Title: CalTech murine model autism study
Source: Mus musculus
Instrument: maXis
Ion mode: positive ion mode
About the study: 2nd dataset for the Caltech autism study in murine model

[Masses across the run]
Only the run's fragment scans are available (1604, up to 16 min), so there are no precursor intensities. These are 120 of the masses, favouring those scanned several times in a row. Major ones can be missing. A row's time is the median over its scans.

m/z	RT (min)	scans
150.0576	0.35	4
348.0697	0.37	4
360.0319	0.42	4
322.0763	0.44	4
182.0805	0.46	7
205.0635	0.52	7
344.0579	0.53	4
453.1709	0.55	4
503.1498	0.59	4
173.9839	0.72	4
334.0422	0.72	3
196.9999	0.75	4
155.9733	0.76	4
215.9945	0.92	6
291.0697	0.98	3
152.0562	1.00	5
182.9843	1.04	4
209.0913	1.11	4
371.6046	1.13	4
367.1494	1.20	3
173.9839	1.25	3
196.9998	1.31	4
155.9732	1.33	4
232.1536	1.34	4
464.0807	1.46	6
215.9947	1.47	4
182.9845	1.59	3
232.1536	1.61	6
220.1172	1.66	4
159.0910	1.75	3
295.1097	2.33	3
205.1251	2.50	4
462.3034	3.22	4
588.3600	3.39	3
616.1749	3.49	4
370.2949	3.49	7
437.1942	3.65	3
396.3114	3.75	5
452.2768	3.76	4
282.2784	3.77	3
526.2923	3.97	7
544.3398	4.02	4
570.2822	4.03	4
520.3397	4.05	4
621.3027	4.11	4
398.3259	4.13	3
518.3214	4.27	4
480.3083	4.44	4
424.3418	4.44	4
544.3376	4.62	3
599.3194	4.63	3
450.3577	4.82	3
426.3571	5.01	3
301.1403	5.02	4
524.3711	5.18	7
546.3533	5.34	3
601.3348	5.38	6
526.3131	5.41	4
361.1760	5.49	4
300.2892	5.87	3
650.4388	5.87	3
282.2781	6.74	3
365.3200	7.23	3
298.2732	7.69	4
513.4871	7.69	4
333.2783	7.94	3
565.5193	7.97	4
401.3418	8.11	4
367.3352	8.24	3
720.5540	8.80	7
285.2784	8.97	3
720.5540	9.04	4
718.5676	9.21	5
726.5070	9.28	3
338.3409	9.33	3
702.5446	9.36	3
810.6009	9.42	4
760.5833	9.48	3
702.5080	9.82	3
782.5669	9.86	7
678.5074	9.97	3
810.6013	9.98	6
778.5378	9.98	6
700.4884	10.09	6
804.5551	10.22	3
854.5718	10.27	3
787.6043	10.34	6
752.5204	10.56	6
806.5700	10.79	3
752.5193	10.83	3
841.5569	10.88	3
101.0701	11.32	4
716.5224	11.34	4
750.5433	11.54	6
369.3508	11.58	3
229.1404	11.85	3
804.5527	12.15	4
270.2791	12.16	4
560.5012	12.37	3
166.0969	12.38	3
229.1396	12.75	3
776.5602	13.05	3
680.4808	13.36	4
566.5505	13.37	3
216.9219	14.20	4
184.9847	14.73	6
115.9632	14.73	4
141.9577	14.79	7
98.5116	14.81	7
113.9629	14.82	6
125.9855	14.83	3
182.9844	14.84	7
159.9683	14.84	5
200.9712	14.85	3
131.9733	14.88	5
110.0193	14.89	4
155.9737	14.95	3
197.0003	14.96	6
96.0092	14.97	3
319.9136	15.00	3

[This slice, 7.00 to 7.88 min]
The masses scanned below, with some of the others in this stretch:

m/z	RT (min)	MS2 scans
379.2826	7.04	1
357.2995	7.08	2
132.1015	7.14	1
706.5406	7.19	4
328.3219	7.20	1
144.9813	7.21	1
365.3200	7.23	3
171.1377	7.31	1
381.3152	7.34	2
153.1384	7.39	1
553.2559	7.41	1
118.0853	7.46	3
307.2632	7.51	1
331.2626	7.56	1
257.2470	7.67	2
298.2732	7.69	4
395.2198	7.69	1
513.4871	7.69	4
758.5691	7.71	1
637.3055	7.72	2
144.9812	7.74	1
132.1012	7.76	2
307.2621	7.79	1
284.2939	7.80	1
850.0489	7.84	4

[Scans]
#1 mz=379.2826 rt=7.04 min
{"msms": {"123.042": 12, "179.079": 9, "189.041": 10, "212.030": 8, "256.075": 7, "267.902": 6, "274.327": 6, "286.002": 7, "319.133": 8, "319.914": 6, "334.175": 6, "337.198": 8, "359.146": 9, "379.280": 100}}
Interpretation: Composition C21H40NaO4+; not identified further. This ion alone may not settle the call.

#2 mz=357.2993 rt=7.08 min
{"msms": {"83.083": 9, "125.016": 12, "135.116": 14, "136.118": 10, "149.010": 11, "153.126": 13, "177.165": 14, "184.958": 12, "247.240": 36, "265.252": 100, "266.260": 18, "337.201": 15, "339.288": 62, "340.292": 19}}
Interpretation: Likely formula C21H40O4 ([M+H]+, ion C21H41O4+). (p = 0.79).
Annotated peaks: m/z 135.116 C10H15+; m/z 153.126 C10H17O+; m/z 247.240 C18H31+; m/z 265.252 C18H33O+ (C3H8O3 lost); m/z 339.288 C21H39O3+ (H2O lost)

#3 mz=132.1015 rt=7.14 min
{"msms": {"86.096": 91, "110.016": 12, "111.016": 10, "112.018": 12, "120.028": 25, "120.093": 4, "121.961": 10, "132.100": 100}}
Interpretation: [M+H]+ of C6H13NO2; a weak lead is Leucine, CC(C)CC(N)C(=O)O or something close to it. This scan alone may not settle the call. (p = 0.58).
Annotated peaks: m/z 86.096 C5H12N+ (CH2O2 lost); m/z 132.100 C6H14NO2+ precursor

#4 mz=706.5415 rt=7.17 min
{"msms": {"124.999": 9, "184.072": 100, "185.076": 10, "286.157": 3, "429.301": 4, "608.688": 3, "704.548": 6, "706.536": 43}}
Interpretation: A weak lead: PC 30:0, C38H76NO8P, [M+H]+. This scan alone may not settle the call. (p = 0.53).
Annotated peaks: m/z 124.999 C2H6O4P+; m/z 184.072 C5H15NO4P+; m/z 706.536 C38H77NO8P+ precursor

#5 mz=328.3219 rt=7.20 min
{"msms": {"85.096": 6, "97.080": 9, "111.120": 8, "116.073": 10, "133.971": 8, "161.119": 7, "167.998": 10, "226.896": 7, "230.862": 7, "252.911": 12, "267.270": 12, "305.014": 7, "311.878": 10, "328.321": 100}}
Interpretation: Ion formula probably C20H42NO2+. This scan alone may not settle the call.

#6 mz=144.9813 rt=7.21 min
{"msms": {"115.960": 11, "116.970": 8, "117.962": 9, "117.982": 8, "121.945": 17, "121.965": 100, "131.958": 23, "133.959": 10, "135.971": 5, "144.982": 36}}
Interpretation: Reads as inorganic or metal-containing ion. (p = 0.80)

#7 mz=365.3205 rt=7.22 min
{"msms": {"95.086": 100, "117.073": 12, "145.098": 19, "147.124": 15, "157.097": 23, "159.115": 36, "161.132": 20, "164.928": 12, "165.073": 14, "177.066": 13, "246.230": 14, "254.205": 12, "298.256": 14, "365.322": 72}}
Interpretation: Low-mass fragments fit 161.132 C12H17+, 159.115 C12H15+, 147.124 C5H15N4O+.

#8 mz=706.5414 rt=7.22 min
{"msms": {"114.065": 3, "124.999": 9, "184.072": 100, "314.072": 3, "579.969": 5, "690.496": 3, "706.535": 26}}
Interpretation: A weak lead: PC 30:0, C38H76NO8P, [M+H]+. This scan alone may not settle the call. (p = 0.53).
Annotated peaks: m/z 124.999 C2H6O4P+; m/z 184.072 C5H15NO4P+; m/z 706.535 C38H77NO8P+ precursor

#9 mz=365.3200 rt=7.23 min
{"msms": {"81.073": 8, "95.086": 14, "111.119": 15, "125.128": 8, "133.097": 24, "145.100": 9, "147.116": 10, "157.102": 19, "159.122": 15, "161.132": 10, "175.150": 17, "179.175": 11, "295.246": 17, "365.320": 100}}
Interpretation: Low-mass fragments fit 161.132 C12H17+, 147.116 C11H15+, 145.100 C11H13+, 95.086 C7H11+.

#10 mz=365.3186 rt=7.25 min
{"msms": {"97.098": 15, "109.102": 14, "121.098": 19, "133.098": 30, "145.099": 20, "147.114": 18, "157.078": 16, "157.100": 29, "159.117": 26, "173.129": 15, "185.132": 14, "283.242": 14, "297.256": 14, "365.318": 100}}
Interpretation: Ion formula probably C27H41+.

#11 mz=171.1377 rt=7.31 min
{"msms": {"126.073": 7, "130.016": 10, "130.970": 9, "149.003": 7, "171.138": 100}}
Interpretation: Likely formula C10H18O2 ([M+H]+, ion C10H19O2+).

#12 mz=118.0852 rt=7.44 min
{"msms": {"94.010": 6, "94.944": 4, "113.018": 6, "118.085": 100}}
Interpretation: Ion formula probably C5H12NO2+. This scan alone may not settle the call.

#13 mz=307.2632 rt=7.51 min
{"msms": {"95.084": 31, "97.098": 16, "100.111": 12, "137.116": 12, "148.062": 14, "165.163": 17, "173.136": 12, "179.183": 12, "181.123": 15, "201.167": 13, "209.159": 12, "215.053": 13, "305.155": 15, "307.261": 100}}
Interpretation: Ion formula probably C20H35O2+. Much of the strong signal is not assigned to this ion.

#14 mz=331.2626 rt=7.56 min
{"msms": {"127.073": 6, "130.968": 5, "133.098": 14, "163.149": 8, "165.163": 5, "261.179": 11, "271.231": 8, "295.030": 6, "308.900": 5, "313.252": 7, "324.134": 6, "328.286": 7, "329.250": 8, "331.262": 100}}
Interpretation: Composition C22H35O2+; not identified further.

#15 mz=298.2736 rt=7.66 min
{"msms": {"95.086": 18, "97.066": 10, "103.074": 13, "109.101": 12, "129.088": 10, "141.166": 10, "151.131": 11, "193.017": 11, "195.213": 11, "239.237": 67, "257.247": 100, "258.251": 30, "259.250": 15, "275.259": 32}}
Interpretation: Ion formula probably C18H36NO2+. This scan alone may not settle the call. (p = 0.89).
Annotated peaks: m/z 95.086 C7H11+; m/z 109.101 C8H13+; m/z 239.237 C16H31O+ (C2H5NO lost); m/z 257.247 C16H33O2+ (C2H3N lost)

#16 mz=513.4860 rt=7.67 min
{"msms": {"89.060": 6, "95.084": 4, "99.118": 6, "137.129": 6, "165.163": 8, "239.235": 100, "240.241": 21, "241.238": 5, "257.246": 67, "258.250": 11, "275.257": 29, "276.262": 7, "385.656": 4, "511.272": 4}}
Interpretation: Composition C32H65O4+; not identified further. This scan alone may not settle the call. (p = 0.98).
Annotated peaks: m/z 165.163 C12H21+; m/z 239.235 C16H31O+; m/z 257.246 C16H33O2+; m/z 275.257 C16H35O3+

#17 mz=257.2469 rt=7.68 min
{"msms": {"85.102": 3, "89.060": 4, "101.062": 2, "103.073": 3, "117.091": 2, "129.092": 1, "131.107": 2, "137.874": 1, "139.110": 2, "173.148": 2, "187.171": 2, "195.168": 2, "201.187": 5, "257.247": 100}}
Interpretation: Composition C16H33O2+; not identified further. Possibly formed in the source.

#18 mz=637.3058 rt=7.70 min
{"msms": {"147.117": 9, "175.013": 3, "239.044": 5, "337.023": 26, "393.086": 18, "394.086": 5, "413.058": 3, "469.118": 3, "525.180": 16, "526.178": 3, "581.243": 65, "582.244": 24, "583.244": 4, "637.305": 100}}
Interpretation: Ion formula probably C33H51O8P2+. (p = 0.58).
Annotated peaks: m/z 147.117 C11H15+; m/z 393.086 C15H23O8P2+; m/z 469.118 C21H27O8P2+; m/z 525.180 C25H35O8P2+; m/z 581.243 C29H43O8P2+ (C4H8 lost); m/z 637.305 C33H51O8P2+ precursor
Chance of each structure for C33H50O8P2 [M+H]+: CC(C)(C)c1ccc(OP2(=O)OCC3(CO2)COP(=O)(Oc2ccc(C(C)(C)C)cc2C(C)(C)C)OC3)c(C(C)(C)C)c1 (0.28); something else (0.72)

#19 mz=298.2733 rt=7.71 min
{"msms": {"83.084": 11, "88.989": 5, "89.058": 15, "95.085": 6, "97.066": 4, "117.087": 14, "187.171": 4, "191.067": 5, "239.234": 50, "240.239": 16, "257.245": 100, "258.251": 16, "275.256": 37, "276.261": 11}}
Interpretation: Composition C18H36NO2+; not identified further. This scan alone may not settle the call. Much of the strong signal is not assigned to this ion.

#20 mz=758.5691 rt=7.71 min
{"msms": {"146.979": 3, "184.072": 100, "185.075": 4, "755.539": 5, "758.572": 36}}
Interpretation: A weak lead: PC 34:2, C42H80NO8P, [M+H]+. (p = 0.53).
Annotated peaks: m/z 184.072 C5H15NO4P+; m/z 758.572 C42H81NO8P+ precursor

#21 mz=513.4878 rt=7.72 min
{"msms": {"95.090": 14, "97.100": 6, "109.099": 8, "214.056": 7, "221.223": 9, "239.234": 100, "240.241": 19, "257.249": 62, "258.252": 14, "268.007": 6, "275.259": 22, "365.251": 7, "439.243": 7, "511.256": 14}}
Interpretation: Composition C32H65O4+; not identified further. This scan alone may not settle the call. Much of the strong signal is not assigned to this ion.

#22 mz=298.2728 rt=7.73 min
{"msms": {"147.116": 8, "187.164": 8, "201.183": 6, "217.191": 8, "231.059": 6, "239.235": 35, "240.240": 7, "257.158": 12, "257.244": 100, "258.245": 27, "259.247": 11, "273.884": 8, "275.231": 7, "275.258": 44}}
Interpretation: Composition C18H36NO2+; not identified further. This scan alone may not settle the call. Much of the strong signal is not assigned to this ion.

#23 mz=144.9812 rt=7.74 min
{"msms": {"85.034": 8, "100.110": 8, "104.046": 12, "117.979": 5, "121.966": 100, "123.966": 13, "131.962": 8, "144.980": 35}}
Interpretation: Reads as inorganic or metal-containing ion. (p = 0.80)

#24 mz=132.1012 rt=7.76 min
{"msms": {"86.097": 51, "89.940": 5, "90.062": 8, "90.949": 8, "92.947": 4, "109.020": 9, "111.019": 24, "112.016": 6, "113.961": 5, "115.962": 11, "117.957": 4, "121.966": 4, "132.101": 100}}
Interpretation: Composition C6H14NO2+; not identified further. This scan alone may not settle the call.

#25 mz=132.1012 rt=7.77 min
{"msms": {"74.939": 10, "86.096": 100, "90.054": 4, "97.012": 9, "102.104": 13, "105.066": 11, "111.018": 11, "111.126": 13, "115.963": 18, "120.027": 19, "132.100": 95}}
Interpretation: Likely formula C6H13NO2 ([M+H]+, ion C6H14NO2+). This scan alone may not settle the call. (p = 0.92).
Annotated peaks: m/z 86.096 C5H12N+ (CH2O2 lost); m/z 132.100 C6H14NO2+ precursor
Chance of each structure for C6H13NO2 [M+H]+: Leucine, CC(C)CC(N)C(=O)O (0.16); Isoleucine, CCC(C)C(N)C(=O)O (0.03); something else (0.81)

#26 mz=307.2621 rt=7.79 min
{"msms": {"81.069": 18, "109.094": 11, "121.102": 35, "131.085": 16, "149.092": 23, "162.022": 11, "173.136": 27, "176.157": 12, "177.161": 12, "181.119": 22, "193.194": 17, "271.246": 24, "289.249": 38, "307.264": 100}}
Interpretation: Composition C20H35O2+; not identified further.

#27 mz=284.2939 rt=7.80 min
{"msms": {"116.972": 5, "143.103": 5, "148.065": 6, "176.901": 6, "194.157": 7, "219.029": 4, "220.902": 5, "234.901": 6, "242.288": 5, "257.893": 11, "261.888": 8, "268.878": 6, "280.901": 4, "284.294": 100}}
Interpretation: Ion formula probably C18H38NO+. This scan alone may not settle the call.

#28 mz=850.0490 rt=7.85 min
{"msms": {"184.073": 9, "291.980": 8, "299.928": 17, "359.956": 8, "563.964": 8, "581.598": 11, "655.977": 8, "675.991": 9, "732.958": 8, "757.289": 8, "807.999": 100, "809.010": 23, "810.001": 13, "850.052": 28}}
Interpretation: Mass differences fit C3H6 to 807.999.

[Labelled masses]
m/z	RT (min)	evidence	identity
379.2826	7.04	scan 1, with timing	probably [M+Na]+ of the molecule that gives 357.2995 (C21H40O4)
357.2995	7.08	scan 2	probably C21H40O4 [M+H]+
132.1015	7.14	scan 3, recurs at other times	tentatively Leucine or an isomer, C6H13NO2 [M+H]+ (perhaps background, or a peak's tail)
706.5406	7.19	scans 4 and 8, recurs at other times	tentatively PC 30:0, C38H76NO8P [M+H]+ (perhaps background, or a peak's tail)
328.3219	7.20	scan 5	tentatively C20H42NO2+
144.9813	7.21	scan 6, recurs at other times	probably an inorganic or metal-containing ion (perhaps background, or a peak's tail)
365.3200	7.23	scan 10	tentatively C27H41+
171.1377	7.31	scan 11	probably C10H18O2 [M+H]+
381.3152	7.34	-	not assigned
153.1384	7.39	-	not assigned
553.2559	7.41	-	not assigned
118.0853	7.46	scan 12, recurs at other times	tentatively C5H12NO2+ (perhaps background, or a peak's tail)
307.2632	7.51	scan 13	tentatively C20H35O2+ (the spectrum may be mixed)
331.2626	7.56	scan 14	probably C22H35O2+
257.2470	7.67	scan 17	probably C16H33O2+
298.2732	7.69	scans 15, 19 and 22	tentatively C18H36NO2+
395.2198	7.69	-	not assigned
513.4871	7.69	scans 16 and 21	probably C32H65O4+
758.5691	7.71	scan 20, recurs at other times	tentatively PC 34:2, C42H80NO8P [M+H]+ (perhaps background, or a peak's tail)
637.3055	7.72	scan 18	tentatively C33H51O8P2+
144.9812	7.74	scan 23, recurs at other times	probably an inorganic or metal-containing ion (perhaps background, or a peak's tail)
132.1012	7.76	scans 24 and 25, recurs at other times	probably C6H13NO2 [M+H]+ (perhaps background, or a peak's tail)
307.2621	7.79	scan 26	probably C20H35O2+
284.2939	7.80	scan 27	tentatively C18H38NO+
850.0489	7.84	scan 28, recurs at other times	not assigned (perhaps background, or a peak's tail)

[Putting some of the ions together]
- At 7.08 min, 2 masses probably come from one molecule, C21H40O4: 357.2995 [M+H]+ and 379.2826 [M+Na]+.